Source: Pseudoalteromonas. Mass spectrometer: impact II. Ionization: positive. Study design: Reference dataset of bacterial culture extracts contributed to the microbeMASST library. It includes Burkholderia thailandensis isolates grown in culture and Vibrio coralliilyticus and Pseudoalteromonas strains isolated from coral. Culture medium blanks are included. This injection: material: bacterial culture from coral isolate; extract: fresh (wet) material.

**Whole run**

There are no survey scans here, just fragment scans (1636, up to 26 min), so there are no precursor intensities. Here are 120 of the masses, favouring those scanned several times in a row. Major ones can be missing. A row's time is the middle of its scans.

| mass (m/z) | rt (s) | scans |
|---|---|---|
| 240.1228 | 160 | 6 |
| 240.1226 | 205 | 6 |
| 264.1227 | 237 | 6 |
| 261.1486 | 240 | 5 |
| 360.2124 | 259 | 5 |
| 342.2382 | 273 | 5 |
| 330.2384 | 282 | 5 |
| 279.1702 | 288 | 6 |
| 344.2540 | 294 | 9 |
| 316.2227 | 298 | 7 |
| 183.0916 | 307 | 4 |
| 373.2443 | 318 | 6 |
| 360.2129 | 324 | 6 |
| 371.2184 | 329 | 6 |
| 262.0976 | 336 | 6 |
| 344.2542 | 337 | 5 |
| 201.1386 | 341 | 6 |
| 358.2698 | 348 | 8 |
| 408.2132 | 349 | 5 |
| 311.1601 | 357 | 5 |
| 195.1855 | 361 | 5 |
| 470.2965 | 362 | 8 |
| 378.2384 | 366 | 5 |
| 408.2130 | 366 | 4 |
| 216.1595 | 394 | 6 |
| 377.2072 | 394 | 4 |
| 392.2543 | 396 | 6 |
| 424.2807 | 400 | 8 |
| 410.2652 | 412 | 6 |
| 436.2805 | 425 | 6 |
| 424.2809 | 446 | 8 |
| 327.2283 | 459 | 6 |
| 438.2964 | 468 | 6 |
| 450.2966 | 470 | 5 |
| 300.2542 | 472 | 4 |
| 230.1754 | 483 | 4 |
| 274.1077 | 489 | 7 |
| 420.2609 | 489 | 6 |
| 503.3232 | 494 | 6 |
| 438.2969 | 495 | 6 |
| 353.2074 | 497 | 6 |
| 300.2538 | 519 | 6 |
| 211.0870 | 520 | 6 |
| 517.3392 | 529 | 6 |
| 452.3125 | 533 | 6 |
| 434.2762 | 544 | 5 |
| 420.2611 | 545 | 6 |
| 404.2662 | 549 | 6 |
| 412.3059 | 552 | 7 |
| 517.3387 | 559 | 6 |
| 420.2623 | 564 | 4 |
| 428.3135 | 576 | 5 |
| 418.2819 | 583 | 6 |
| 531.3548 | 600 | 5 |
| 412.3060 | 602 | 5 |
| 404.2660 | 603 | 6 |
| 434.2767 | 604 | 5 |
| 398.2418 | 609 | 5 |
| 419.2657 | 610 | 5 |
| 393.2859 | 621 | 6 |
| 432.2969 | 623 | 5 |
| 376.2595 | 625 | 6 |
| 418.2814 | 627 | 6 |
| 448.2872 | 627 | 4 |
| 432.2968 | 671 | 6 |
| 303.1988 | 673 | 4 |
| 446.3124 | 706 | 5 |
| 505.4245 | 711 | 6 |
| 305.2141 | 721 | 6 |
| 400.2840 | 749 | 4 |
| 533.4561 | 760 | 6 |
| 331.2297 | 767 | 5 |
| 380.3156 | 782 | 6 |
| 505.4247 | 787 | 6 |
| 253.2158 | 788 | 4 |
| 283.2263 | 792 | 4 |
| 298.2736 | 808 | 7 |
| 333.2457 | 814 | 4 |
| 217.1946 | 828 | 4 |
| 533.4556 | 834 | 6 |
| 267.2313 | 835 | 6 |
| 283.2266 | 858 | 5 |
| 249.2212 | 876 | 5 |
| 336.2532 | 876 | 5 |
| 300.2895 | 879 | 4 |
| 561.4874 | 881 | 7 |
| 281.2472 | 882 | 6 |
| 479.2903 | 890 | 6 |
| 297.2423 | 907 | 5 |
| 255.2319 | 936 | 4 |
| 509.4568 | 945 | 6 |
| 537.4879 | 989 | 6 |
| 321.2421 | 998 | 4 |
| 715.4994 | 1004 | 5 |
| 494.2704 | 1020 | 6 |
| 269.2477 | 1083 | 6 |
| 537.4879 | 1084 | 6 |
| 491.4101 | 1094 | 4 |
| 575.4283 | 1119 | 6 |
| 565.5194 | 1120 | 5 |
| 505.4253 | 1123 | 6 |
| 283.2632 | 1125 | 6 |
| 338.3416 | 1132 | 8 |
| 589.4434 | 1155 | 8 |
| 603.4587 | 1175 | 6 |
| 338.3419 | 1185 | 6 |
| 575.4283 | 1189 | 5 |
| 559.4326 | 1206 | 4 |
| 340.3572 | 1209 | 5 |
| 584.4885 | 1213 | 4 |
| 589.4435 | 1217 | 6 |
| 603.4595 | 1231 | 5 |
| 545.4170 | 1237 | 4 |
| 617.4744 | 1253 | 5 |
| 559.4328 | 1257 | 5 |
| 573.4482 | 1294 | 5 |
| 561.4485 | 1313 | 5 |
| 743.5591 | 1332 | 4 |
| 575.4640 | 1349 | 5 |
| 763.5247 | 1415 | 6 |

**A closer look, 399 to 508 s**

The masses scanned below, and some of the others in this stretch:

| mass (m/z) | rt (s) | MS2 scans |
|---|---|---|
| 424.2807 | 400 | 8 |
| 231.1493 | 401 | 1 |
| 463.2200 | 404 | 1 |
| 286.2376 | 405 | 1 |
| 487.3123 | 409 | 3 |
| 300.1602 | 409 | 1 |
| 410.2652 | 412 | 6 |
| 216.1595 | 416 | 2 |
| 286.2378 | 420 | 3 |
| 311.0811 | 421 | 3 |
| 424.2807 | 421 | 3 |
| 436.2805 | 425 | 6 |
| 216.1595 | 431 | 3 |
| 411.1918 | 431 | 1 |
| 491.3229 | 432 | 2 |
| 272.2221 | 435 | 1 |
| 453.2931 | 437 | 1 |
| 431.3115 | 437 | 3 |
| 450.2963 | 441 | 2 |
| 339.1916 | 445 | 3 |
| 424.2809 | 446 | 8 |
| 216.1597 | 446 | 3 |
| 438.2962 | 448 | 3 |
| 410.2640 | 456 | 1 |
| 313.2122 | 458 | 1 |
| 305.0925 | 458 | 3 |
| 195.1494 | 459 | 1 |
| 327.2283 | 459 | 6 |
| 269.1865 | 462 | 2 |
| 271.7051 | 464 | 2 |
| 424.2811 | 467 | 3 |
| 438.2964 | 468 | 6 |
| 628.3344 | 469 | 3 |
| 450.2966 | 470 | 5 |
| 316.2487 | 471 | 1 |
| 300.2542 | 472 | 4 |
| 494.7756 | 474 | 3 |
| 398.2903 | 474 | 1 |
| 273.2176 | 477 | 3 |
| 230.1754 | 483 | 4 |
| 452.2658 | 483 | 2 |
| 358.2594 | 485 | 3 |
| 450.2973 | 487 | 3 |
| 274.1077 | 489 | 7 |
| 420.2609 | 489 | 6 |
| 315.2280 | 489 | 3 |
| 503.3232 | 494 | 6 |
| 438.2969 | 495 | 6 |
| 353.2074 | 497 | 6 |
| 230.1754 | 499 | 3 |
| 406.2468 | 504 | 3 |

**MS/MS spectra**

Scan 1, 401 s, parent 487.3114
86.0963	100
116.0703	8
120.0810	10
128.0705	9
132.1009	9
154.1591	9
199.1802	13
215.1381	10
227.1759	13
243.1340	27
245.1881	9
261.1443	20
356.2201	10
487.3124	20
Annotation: C23H43N4O7+; most likely C23H42N4O7 as [M+H]+. No structure assigned. Confidence 0.93.
Peaks: 86.0963 C5H12N+; 116.0703 C5H10NO2+; 120.0810 C8H10N+; 128.0705 C6H10NO2+; 132.1009 C6H14NO2+; 154.1591 C10H20N+; 199.1802 C11H23N2O+; 215.1381 C10H19N2O3+; 227.1759 C12H23N2O2+; 243.1340 C11H19N2O4+; 261.1443 C11H21N2O5+; 487.3124 precursor

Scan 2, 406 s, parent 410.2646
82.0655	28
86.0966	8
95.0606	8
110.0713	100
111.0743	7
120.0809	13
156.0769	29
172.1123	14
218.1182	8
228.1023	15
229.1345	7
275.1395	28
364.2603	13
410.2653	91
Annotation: C21H36N3O5+; most likely C21H35N3O5 as [M+H]+. No structure assigned. Confidence 0.94. Likely class: Carboxylic acids and derivatives.
Ranked candidates for C21H35N3O5 [M+H]+: 0.18 O=C(O)CCCCCCCCCCCCCC(=O)NC(Cc1cnc[nH]1)C(=O)O (in silico); 0.82 not listed
Peaks: 82.0655 C5H8N+; 86.0966 C5H12N+; 95.0606 C5H7N2+; 110.0713 C5H8N3+; 120.0809 C8H10N+; 156.0769 C6H10N3O2+; 172.1123 C12H14N+; 218.1182 C13H16NO2+; 364.2603 C20H34N3O3+ (CH2O2 lost); 410.2653 precursor

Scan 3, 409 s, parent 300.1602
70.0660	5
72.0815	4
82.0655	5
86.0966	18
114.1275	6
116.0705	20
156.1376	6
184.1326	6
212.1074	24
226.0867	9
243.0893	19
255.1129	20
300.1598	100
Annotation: Ion formula C18H22NO3+; adduct and structure open. Confidence 0.97.
Peaks: 70.0660 C4H8N+; 72.0815 C4H10N+; 82.0655 C5H8N+; 86.0966 C5H12N+; 114.1275 C7H16N+; 116.0705 C5H10NO2+; 184.1326 C10H18NO2+; 212.1074 C14H14NO+ (C4H8O2 lost); 226.0867 C14H12NO2+ (C4H10O lost); 243.0893 C14H13NO3+•; 300.1598 precursor

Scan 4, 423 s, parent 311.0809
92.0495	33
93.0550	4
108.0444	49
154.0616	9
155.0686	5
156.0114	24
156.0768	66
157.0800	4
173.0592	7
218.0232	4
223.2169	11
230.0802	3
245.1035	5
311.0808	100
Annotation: Level 2: Sulfadimethoxine | C12H14N4O4S | [M+H]+ | COc1cc(NS(=O)(=O)c2ccc(N)cc2)nc(OC)n1 Alternative with the same formula: Sulfadoxine (COc1ncnc(NS(=O)(=O)c2ccc(N)cc2)c1OC).
Peaks: 92.0495 C6H6N+; 108.0444 C6H6NO+; 154.0616 C6H8N3O2+; 156.0114 C6H6NO2S+; 156.0768 C6H10N3O2+; 218.0232 C6H8N3O4S+ (C6H7N lost); 245.1035 C12H13N4O2+ (H2O2S lost); 311.0808 precursor

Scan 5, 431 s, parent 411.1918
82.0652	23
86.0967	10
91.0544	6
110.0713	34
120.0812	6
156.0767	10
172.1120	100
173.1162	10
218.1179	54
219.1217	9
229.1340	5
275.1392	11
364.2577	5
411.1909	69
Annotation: C23H27N2O5+; most likely C23H26N2O5 as [M+H]+. No structure assigned. Confidence 0.78.
Peaks: 82.0652 C5H8N+; 86.0967 C5H12N+; 91.0544 C7H7+; 120.0812 C8H10N+; 172.1120 C12H14N+; 218.1179 C13H16NO2+; 229.1340 C14H17N2O+; 275.1392 C15H19N2O3+; 411.1909 precursor

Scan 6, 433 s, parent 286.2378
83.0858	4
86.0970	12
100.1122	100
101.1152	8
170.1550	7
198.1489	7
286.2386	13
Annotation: Best ion formula, uncertain: C16H32NO3+. Confidence 0.87.
Ranked candidates for C16H31NO3 [M+H]+: 0.10 CCCCCCCCC(=O)NC(CCCCC)C(=O)O (in silico); 0.04 Leu-C10:0, CCCCCCCCCC(=O)NC(CC(C)C)C(=O)O; 0.86 not listed
Peaks: 83.0858 C6H11+; 86.0970 C5H12N+; 100.1122 C6H14N+; 198.1489 C11H20NO2+ (C5H12O lost); 286.2386 precursor

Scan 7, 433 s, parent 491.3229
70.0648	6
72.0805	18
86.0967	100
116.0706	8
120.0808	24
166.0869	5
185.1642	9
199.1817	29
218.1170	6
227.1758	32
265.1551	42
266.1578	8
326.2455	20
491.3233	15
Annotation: C26H43N4O5+; most likely C26H42N4O5 as [M+H]+. No structure assigned. Confidence 0.99.
Ranked candidates for C26H42N4O5 [M+H]+: 0.13 CC(C)CC(N)C(=O)NC(CC(C)C)C(=O)NC(C(=O)NC(Cc1ccccc1)C(=O)O)C(C)C; 0.03 CCC(C)C(NC(=O)C(N)CC(C)C)C(=O)NC(C(=O)NC(Cc1ccccc1)C(=O)O)C(C)C (in silico); 0.84 not listed
Peaks: 70.0648 C4H8N+; 72.0805 C4H10N+; 86.0967 C5H12N+; 116.0706 C5H10NO2+; 120.0808 C8H10N+; 166.0869 C9H12NO2+; 185.1642 C10H21N2O+; 218.1170 C13H16NO2+; 227.1758 C12H23N2O2+; 265.1551 C14H21N2O3+; 491.3233 precursor

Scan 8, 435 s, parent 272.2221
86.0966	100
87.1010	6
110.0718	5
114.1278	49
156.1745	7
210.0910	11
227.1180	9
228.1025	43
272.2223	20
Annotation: Best ion formula, uncertain: C15H30NO3+. Confidence 0.60.
Peaks: 86.0966 C5H12N+; 114.1278 C7H16N+; 156.1745 C10H22N+; 272.2223 precursor

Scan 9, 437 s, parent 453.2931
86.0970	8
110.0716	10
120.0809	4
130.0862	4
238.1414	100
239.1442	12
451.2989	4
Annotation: Ion formula C22H42N2NaO6+; adduct and structure open. Another ion of the same compound would help confirm this. Confidence 0.97.
Peaks: 86.0970 C5H12N+; 120.0809 C8H10N+; 130.0862 C6H12NO2+; 238.1414 C11H21NNaO3+

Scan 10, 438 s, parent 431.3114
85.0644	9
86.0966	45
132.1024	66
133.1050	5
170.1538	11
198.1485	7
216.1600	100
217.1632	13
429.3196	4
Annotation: Ion formula C22H43N2O6+; adduct and structure open. Confidence 0.99.
Peaks: 85.0644 C5H9O+; 86.0966 C5H12N+; 132.1024 C6H14NO2+; 170.1538 C10H20NO+; 198.1485 C11H20NO2+; 216.1600 C11H22NO3+

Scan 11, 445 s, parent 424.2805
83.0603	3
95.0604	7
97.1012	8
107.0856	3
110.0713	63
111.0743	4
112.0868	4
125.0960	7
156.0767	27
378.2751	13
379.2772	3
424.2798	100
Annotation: C22H38N3O5+; most likely C22H37N3O5 as [M+H]+. No structure assigned. Confidence 0.97.
Ranked candidates for C22H37N3O5 [M+H]+: 0.13 O=C(O)CCCCCCCCCCCCCCC(=O)NC(Cc1cnc[nH]1)C(=O)O (in silico); 0.03 CCCCCCCC(=O)OCCCCCCCC(=O)NC(Cc1cnc[nH]1)C(=O)O (in silico); 0.84 not listed
Peaks: 83.0603 C4H7N2+; 95.0604 C5H7N2+; 97.1012 C7H13+; 107.0856 C8H11+; 110.0713 C5H8N3+; 112.0868 C5H10N3+; 125.0960 C8H13O+; 156.0767 C6H10N3O2+; 378.2751 C21H36N3O3+ (CH2O2 lost); 424.2798 precursor

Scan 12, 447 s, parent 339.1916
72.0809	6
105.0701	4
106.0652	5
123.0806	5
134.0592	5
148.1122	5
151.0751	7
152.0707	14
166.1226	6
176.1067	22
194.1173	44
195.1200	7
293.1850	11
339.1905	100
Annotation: C17H27N2O5+; most likely C17H26N2O5 as [M+H]+. No structure assigned. Confidence 0.84.
Peaks: 72.0809 C4H10N+; 105.0701 C8H9+; 106.0652 C7H8N+; 123.0806 C8H11O+; 134.0592 C8H8NO+; 148.1122 C10H14N+; 151.0751 C9H11O2+; 152.0707 C8H10NO2+; 166.1226 C10H16NO+; 176.1067 C11H14NO+; 194.1173 C11H16NO2+; 293.1850 C16H25N2O3+ (CH2O2 lost); 339.1905 precursor

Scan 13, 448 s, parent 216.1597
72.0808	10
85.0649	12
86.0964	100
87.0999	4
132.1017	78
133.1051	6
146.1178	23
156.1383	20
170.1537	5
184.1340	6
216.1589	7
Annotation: C11H22NO3+; most likely C11H21NO3 as [M+H]+. No structure assigned. Confidence 0.97. Likely class: Carboxylic acids and derivatives.
Ranked candidates for C11H21NO3 [M+H]+: 0.05 4-methyl-2-(3-methylbutanoylamino)pentanoic acid, CC(C)CC(=O)NC(CC(C)C)C(=O)O (in silico); 0.05 4-methyl-2-(2-methylbutanoylamino)pentanoic acid, CCC(C)C(=O)NC(CC(C)C)C(=O)O; 0.90 not listed
Peaks: 72.0808 C4H10N+; 85.0649 C5H9O+; 86.0964 C5H12N+; 132.1017 C6H14NO2+ (C5H8O lost); 146.1178 C7H16NO2+ (C4H6O lost); 156.1383 C9H18NO+ (C2H4O2 lost); 170.1537 C10H20NO+ (CH2O2 lost); 216.1589 precursor

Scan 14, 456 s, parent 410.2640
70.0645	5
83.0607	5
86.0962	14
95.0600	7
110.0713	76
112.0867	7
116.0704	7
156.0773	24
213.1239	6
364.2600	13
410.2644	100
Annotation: C21H36N3O5+; most likely C21H35N3O5 as [M+H]+. No structure assigned. Confidence 0.95.
Ranked candidates for C21H35N3O5 [M+H]+: 0.21 O=C(O)CCCCCCCCCCCCCC(=O)NC(Cc1cnc[nH]1)C(=O)O (in silico); 0.79 not listed
Peaks: 70.0645 C4H8N+; 83.0607 C4H7N2+; 86.0962 C5H12N+; 95.0600 C5H7N2+; 110.0713 C5H8N3+; 112.0867 C5H10N3+; 116.0704 C5H10NO2+; 156.0773 C6H10N3O2+; 213.1239 C10H17N2O3+; 364.2600 C20H34N3O3+ (CH2O2 lost); 410.2644 precursor

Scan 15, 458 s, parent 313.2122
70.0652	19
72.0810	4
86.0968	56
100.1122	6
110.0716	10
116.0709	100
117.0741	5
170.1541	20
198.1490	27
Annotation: C16H29N2O4+; most likely C16H28N2O4 as [M+H]+. No structure assigned. Confidence 0.94. Likely class: Carboxylic acids and derivatives.
Peaks: 70.0652 C4H8N+; 72.0810 C4H10N+; 86.0968 C5H12N+; 100.1122 C6H14N+; 116.0709 C5H10NO2+; 170.1541 C10H20NO+; 198.1490 C11H20NO2+

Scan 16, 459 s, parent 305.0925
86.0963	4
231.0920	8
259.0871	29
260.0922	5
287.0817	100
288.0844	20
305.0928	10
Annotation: C18H13N2O3+; most likely C18H12N2O3 as [M+H]+. No structure assigned. Confidence 0.89.
Peaks: 231.0920 C16H11N2+ (C2H2O3 lost); 259.0871 C17H11N2O+ (CH2O2 lost); 287.0817 C18H11N2O2+ (H2O lost); 305.0928 precursor

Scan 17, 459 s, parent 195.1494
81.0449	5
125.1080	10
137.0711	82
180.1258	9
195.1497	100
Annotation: Ion formula C11H19N2O+; adduct and structure open. Confidence 1.00.
Peaks: 81.0449 C4H5N2+; 125.1080 C7H13N2+ (C4H6O lost); 137.0711 C7H9N2O+ (C4H10 lost); 180.1258 C10H16N2O+•; 195.1497 precursor

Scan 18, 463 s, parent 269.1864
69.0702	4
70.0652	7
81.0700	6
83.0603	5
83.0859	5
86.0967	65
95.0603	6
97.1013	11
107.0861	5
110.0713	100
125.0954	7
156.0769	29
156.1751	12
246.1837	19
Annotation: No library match. No formula scored well. Small ions: 156.1751 C10H22N+, 107.0861 C8H11+, 97.1013 C7H13+, 95.0603 C5H7N2+, 86.0967 C5H12N+, 83.0603 C4H7N2+, 81.0700 C6H9+, 70.0652 C4H8N+. Commonly read as 86.0967 (leucine or isoleucine immonium), though other structures fit.

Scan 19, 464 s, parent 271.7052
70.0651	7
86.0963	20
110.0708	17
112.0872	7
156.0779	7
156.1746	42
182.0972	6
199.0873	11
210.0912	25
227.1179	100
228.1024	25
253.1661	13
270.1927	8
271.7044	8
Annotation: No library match. No formula scored well. Small ions: 70.0651 C4H8N+.

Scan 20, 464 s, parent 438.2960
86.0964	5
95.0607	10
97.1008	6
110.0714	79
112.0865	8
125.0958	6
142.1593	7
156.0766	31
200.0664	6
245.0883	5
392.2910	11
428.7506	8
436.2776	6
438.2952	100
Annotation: C23H40N3O5+; most likely C23H39N3O5 as [M+H]+. No structure assigned. Confidence 0.91.
Ranked candidates for C23H39N3O5 [M+H]+: 0.12 O=C(O)CCCCCCCCCCCCCCCC(=O)NC(Cc1cnc[nH]1)C(=O)O (in silico); 0.04 CCCCCCCCOC(=O)CCCCCCCC(=O)NC(Cc1cnc[nH]1)C(=O)O (in silico); 0.84 not listed
Peaks: 86.0964 C5H12N+; 95.0607 C5H7N2+; 97.1008 C7H13+; 110.0714 C5H8N3+; 112.0865 C5H10N3+; 125.0958 C8H13O+; 142.1593 C9H20N+; 156.0766 C6H10N3O2+; 200.0664 C7H10N3O4+; 392.2910 C22H38N3O3+ (CH2O2 lost); 438.2952 precursor

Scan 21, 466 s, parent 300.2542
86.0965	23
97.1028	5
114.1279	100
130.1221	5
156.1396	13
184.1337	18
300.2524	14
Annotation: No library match. Candidate ion formulas, none certain: C17H34NO3+ 0.43. Small ions: 114.1279 C7H16N+, 86.0965 C5H12N+. Commonly read as 86.0965 (leucine or isoleucine immonium), though other structures fit.

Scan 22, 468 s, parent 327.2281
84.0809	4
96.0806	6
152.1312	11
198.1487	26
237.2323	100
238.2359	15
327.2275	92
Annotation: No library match. Candidate ion formulas, none certain: C17H31N2O4+ 0.29. Small ions: 96.0806 C6H10N+.

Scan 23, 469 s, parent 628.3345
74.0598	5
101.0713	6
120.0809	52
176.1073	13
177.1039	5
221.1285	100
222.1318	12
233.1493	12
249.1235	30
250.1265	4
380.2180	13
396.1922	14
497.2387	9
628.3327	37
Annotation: C32H46N5O8+; most likely C32H45N5O8 as [M+H]+. No structure assigned. Confidence 0.99.
Ranked candidates for C32H45N5O8 [M+H]+: 0.09 CC(C)CC(NC(=O)C(NC(=O)C(Cc1ccccc1)NC(=O)C(Cc1ccccc1)NC(=O)C(N)C(C)O)C(C)O)C(=O)O (in silico); 0.08 CCC(C)C(NC(=O)C(NC(=O)C(Cc1ccccc1)NC(=O)C(Cc1ccccc1)NC(=O)C(N)C(C)O)C(C)O)C(=O)O (in silico); 0.83 not listed
Peaks: 74.0598 C3H8NO+; 101.0713 C4H9N2O+; 120.0809 C8H10N+; 176.1073 C11H14NO+; 221.1285 C12H17N2O2+; 233.1493 C10H21N2O4+; 249.1235 C13H17N2O3+; 380.2180 C19H30N3O5+; 396.1922 C22H26N3O4+; 497.2387 C26H33N4O6+; 628.3327 precursor

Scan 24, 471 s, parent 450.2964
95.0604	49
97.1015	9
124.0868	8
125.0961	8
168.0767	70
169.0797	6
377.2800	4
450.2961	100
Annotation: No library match. Candidate ion formulas, none certain: C24H40N3O5+ 0.40. Small ions: 168.0767 C7H10N3O2+, 125.0961 C8H13O+, 124.0868 C6H10N3+, 97.1015 C7H13+, 95.0604 C5H7N2+.

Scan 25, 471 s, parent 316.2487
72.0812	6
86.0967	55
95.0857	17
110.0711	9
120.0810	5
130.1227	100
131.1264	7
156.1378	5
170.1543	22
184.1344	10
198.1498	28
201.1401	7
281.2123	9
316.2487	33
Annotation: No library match. Candidate ion formulas, none certain: C17H34NO4+ 0.56. Top candidate: [M+H]+ of C17H33NO4. If C17H34NO4+: peaks explained: 170.1543 C10H20NO+, 156.1378 C9H18NO+, 130.1227 C7H16NO+, 120.0810 C8H10N+, 95.0857 C7H11+, 86.0967 C5H12N+, 72.0812 C4H10N+.

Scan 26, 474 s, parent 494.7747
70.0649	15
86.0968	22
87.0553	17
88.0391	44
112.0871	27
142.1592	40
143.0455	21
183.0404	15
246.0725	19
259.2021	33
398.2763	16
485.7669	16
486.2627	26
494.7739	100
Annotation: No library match. No formula scored well. Small ions: 142.1592 C9H20N+, 88.0391 C3H6NO2+, 87.0553 C3H7N2O+, 86.0968 C5H12N+, 70.0649 C4H8N+. Commonly read as 86.0968 (leucine or isoleucine immonium), 70.0649 (proline immonium), though other structures fit.

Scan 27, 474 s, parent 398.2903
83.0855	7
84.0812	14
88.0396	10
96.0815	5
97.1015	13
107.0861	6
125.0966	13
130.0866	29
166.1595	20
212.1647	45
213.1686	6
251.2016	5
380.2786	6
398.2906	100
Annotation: C22H40NO5+; most likely C22H39NO5 as [M+H]+. No structure assigned. Confidence 0.70.
Peaks: 83.0855 C6H11+; 84.0812 C5H10N+; 88.0396 C3H6NO2+; 96.0815 C6H10N+; 97.1015 C7H13+; 107.0861 C8H11+; 125.0966 C8H13O+; 130.0866 C6H12NO2+; 166.1595 C11H20N+; 212.1647 C12H22NO2+; 380.2786 C22H38NO4+ (H2O lost); 398.2906 precursor

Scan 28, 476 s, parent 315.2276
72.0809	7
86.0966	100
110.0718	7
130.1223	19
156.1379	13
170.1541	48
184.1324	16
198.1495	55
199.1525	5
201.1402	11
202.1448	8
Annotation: C16H31N2O4+; most likely C16H30N2O4 as [M+H]+. No structure assigned. Confidence 0.98.
Peaks: 72.0809 C4H10N+; 86.0966 C5H12N+; 130.1223 C7H16NO+; 156.1379 C9H18NO+; 170.1541 C10H20NO+; 184.1324 C10H18NO2+; 198.1495 C11H20NO2+

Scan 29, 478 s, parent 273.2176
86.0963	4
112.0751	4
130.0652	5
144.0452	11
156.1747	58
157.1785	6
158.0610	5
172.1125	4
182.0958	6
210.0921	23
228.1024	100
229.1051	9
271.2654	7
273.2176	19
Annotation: C14H29N2O3+; most likely C14H28N2O3 as [M+H]+. No structure assigned. Much of the strong signal is not assigned to this ion.

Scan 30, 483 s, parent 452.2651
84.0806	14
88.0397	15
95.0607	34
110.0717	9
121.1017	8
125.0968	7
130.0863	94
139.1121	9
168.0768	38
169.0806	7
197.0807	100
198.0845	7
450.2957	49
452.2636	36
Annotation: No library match. No formula scored well. Small ions: 139.1121 C9H15O+, 130.0863 C6H12NO2+, 121.1017 C9H13+, 95.0607 C5H7N2+, 88.0397 C3H6NO2+, 84.0806 C5H10N+.

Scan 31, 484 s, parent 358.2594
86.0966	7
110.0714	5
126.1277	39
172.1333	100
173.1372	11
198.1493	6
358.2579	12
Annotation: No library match. Candidate ion formulas, none certain: C19H36NO5+ 0.58. Top candidate: [M+H]+ of C19H35NO5. If C19H36NO5+: assigned product ions: 198.1493 C11H20NO2+, 172.1333 C9H18NO2+, 126.1277 C8H16N+, 86.0966 C5H12N+.

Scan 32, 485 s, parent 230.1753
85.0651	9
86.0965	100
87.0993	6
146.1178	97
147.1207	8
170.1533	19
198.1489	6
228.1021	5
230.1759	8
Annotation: C12H24NO3+; most likely C12H23NO3 as [M+H]+. No structure assigned. Confidence 0.99.
Ranked candidates for C12H23NO3 [M+H]+: 0.10 methyl 4-methyl-2-(pentanoylamino)pentanoate, CCCCC(=O)NC(CC(C)C)C(=O)OC; 0.90 not listed
Peaks: 85.0651 C5H9O+; 86.0965 C5H12N+; 146.1178 C7H16NO2+ (C5H8O lost); 170.1533 C10H20NO+ (C2H4O2 lost); 198.1489 C11H20NO2+ (CH4O lost); 230.1759 precursor

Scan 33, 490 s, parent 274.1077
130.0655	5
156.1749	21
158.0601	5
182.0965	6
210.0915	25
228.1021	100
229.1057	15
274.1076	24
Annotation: C15H16NO4+; most likely C15H15NO4 as [M+H]+. No structure assigned. Confidence 0.96.
Peaks: 130.0655 C9H8N+; 158.0601 C10H8NO+; 182.0965 C13H12N+ (C2H4O4 lost); 210.0915 C14H12NO+ (CH2O2 + H2O lost); 228.1021 C14H14NO2+ (CH2O2 lost); 274.1076 precursor

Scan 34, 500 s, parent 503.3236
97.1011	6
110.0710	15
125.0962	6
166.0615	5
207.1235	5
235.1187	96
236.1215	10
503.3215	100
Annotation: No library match. No formula scored well. Small ions: 125.0962 C8H13O+, 110.0710 C5H8N3+, 97.1011 C7H13+. Commonly read as 110.0710 (histidine immonium), though other structures fit.

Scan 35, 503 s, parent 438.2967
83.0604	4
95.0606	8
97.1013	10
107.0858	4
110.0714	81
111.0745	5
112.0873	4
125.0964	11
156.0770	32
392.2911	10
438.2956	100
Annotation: C23H40N3O5+; most likely C23H39N3O5 as [M+H]+. No structure assigned. Confidence 0.95.
Ranked candidates for C23H39N3O5 [M+H]+: 0.12 O=C(O)CCCCCCCCCCCCCCCC(=O)NC(Cc1cnc[nH]1)C(=O)O (in silico); 0.04 CCCCCCCCOC(=O)CCCCCCCC(=O)NC(Cc1cnc[nH]1)C(=O)O (in silico); 0.84 not listed
Peaks: 83.0604 C4H7N2+; 95.0606 C5H7N2+; 97.1013 C7H13+; 107.0858 C8H11+; 110.0714 C5H8N3+; 112.0873 C5H10N3+; 125.0964 C8H13O+; 156.0770 C6H10N3O2+; 392.2911 C22H38N3O3+ (CH2O2 lost); 438.2956 precursor

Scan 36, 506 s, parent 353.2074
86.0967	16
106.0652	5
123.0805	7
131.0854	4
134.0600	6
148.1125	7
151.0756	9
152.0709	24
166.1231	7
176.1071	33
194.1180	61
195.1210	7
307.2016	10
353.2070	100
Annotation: C18H29N2O5+; most likely C18H28N2O5 as [M+H]+. No structure assigned. Confidence 0.80.
Peaks: 86.0967 C5H12N+; 106.0652 C7H8N+; 123.0805 C8H11O+; 131.0854 C10H11+; 134.0600 C8H8NO+; 148.1125 C10H14N+; 151.0756 C9H11O2+; 152.0709 C8H10NO2+; 166.1231 C10H16NO+; 176.1071 C11H14NO+; 194.1180 C11H16NO2+; 307.2016 C17H27N2O3+ (CH2O2 lost); 353.2070 precursor

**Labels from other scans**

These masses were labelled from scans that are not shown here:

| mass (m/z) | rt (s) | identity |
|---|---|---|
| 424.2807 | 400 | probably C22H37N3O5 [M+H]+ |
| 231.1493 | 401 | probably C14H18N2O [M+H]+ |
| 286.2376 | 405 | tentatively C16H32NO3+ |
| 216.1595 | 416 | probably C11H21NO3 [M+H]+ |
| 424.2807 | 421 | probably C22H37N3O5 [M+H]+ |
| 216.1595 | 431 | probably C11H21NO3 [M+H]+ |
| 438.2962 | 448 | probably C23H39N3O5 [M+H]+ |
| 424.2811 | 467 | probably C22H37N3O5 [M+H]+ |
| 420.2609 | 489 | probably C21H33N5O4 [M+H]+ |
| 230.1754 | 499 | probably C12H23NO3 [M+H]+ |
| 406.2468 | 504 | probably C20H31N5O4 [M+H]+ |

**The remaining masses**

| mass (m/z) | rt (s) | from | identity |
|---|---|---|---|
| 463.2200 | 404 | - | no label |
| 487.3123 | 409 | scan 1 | probably C23H42N4O7 [M+H]+ |
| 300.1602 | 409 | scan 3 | C18H22NO3+ |
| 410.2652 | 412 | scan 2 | probably C21H35N3O5 [M+H]+ |
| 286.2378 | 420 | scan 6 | tentatively C16H32NO3+ |
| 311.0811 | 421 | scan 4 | putatively Sulfadimethoxine or an isomer, C12H14N4O4S [M+H]+, often an added standard |
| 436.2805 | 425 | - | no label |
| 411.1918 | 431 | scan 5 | probably C23H26N2O5 [M+H]+ |
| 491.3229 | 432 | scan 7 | probably C26H42N4O5 [M+H]+ |
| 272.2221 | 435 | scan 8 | tentatively C15H30NO3+ |
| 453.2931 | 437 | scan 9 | probably C22H42N2NaO6+ |
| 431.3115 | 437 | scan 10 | C22H43N2O6+ |
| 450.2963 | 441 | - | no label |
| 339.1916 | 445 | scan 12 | probably C17H26N2O5 [M+H]+ |
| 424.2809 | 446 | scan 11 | probably C22H37N3O5 [M+H]+ |
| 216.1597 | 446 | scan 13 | probably C11H21NO3 [M+H]+ |
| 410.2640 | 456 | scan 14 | probably C21H35N3O5 [M+H]+ |
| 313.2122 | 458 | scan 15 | probably C16H28N2O4 [M+H]+ |
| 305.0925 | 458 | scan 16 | probably C18H12N2O3 [M+H]+ |
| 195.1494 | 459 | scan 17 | C11H19N2O+ |
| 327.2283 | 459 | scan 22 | no label |
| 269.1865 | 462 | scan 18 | no label |
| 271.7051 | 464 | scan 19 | no label |
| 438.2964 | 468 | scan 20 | probably C23H39N3O5 [M+H]+ |
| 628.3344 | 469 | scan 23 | probably C32H45N5O8 [M+H]+ |
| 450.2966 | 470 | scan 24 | no label |
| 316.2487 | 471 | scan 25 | no label |
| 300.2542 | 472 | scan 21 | no label |
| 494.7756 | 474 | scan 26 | no label |
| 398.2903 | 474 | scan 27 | probably C22H39NO5 [M+H]+ |
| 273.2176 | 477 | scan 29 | probably C14H28N2O3 [M+H]+ (the spectrum may be mixed) |
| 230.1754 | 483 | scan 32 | probably C12H23NO3 [M+H]+ |
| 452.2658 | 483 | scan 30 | no label |
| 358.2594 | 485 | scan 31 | no label |
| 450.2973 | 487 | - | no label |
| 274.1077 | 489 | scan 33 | probably C15H15NO4 [M+H]+ |
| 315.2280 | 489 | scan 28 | probably C16H30N2O4 [M+H]+ |
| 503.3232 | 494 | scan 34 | no label |
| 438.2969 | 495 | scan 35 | probably C23H39N3O5 [M+H]+ |
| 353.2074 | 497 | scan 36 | probably C18H28N2O5 [M+H]+ |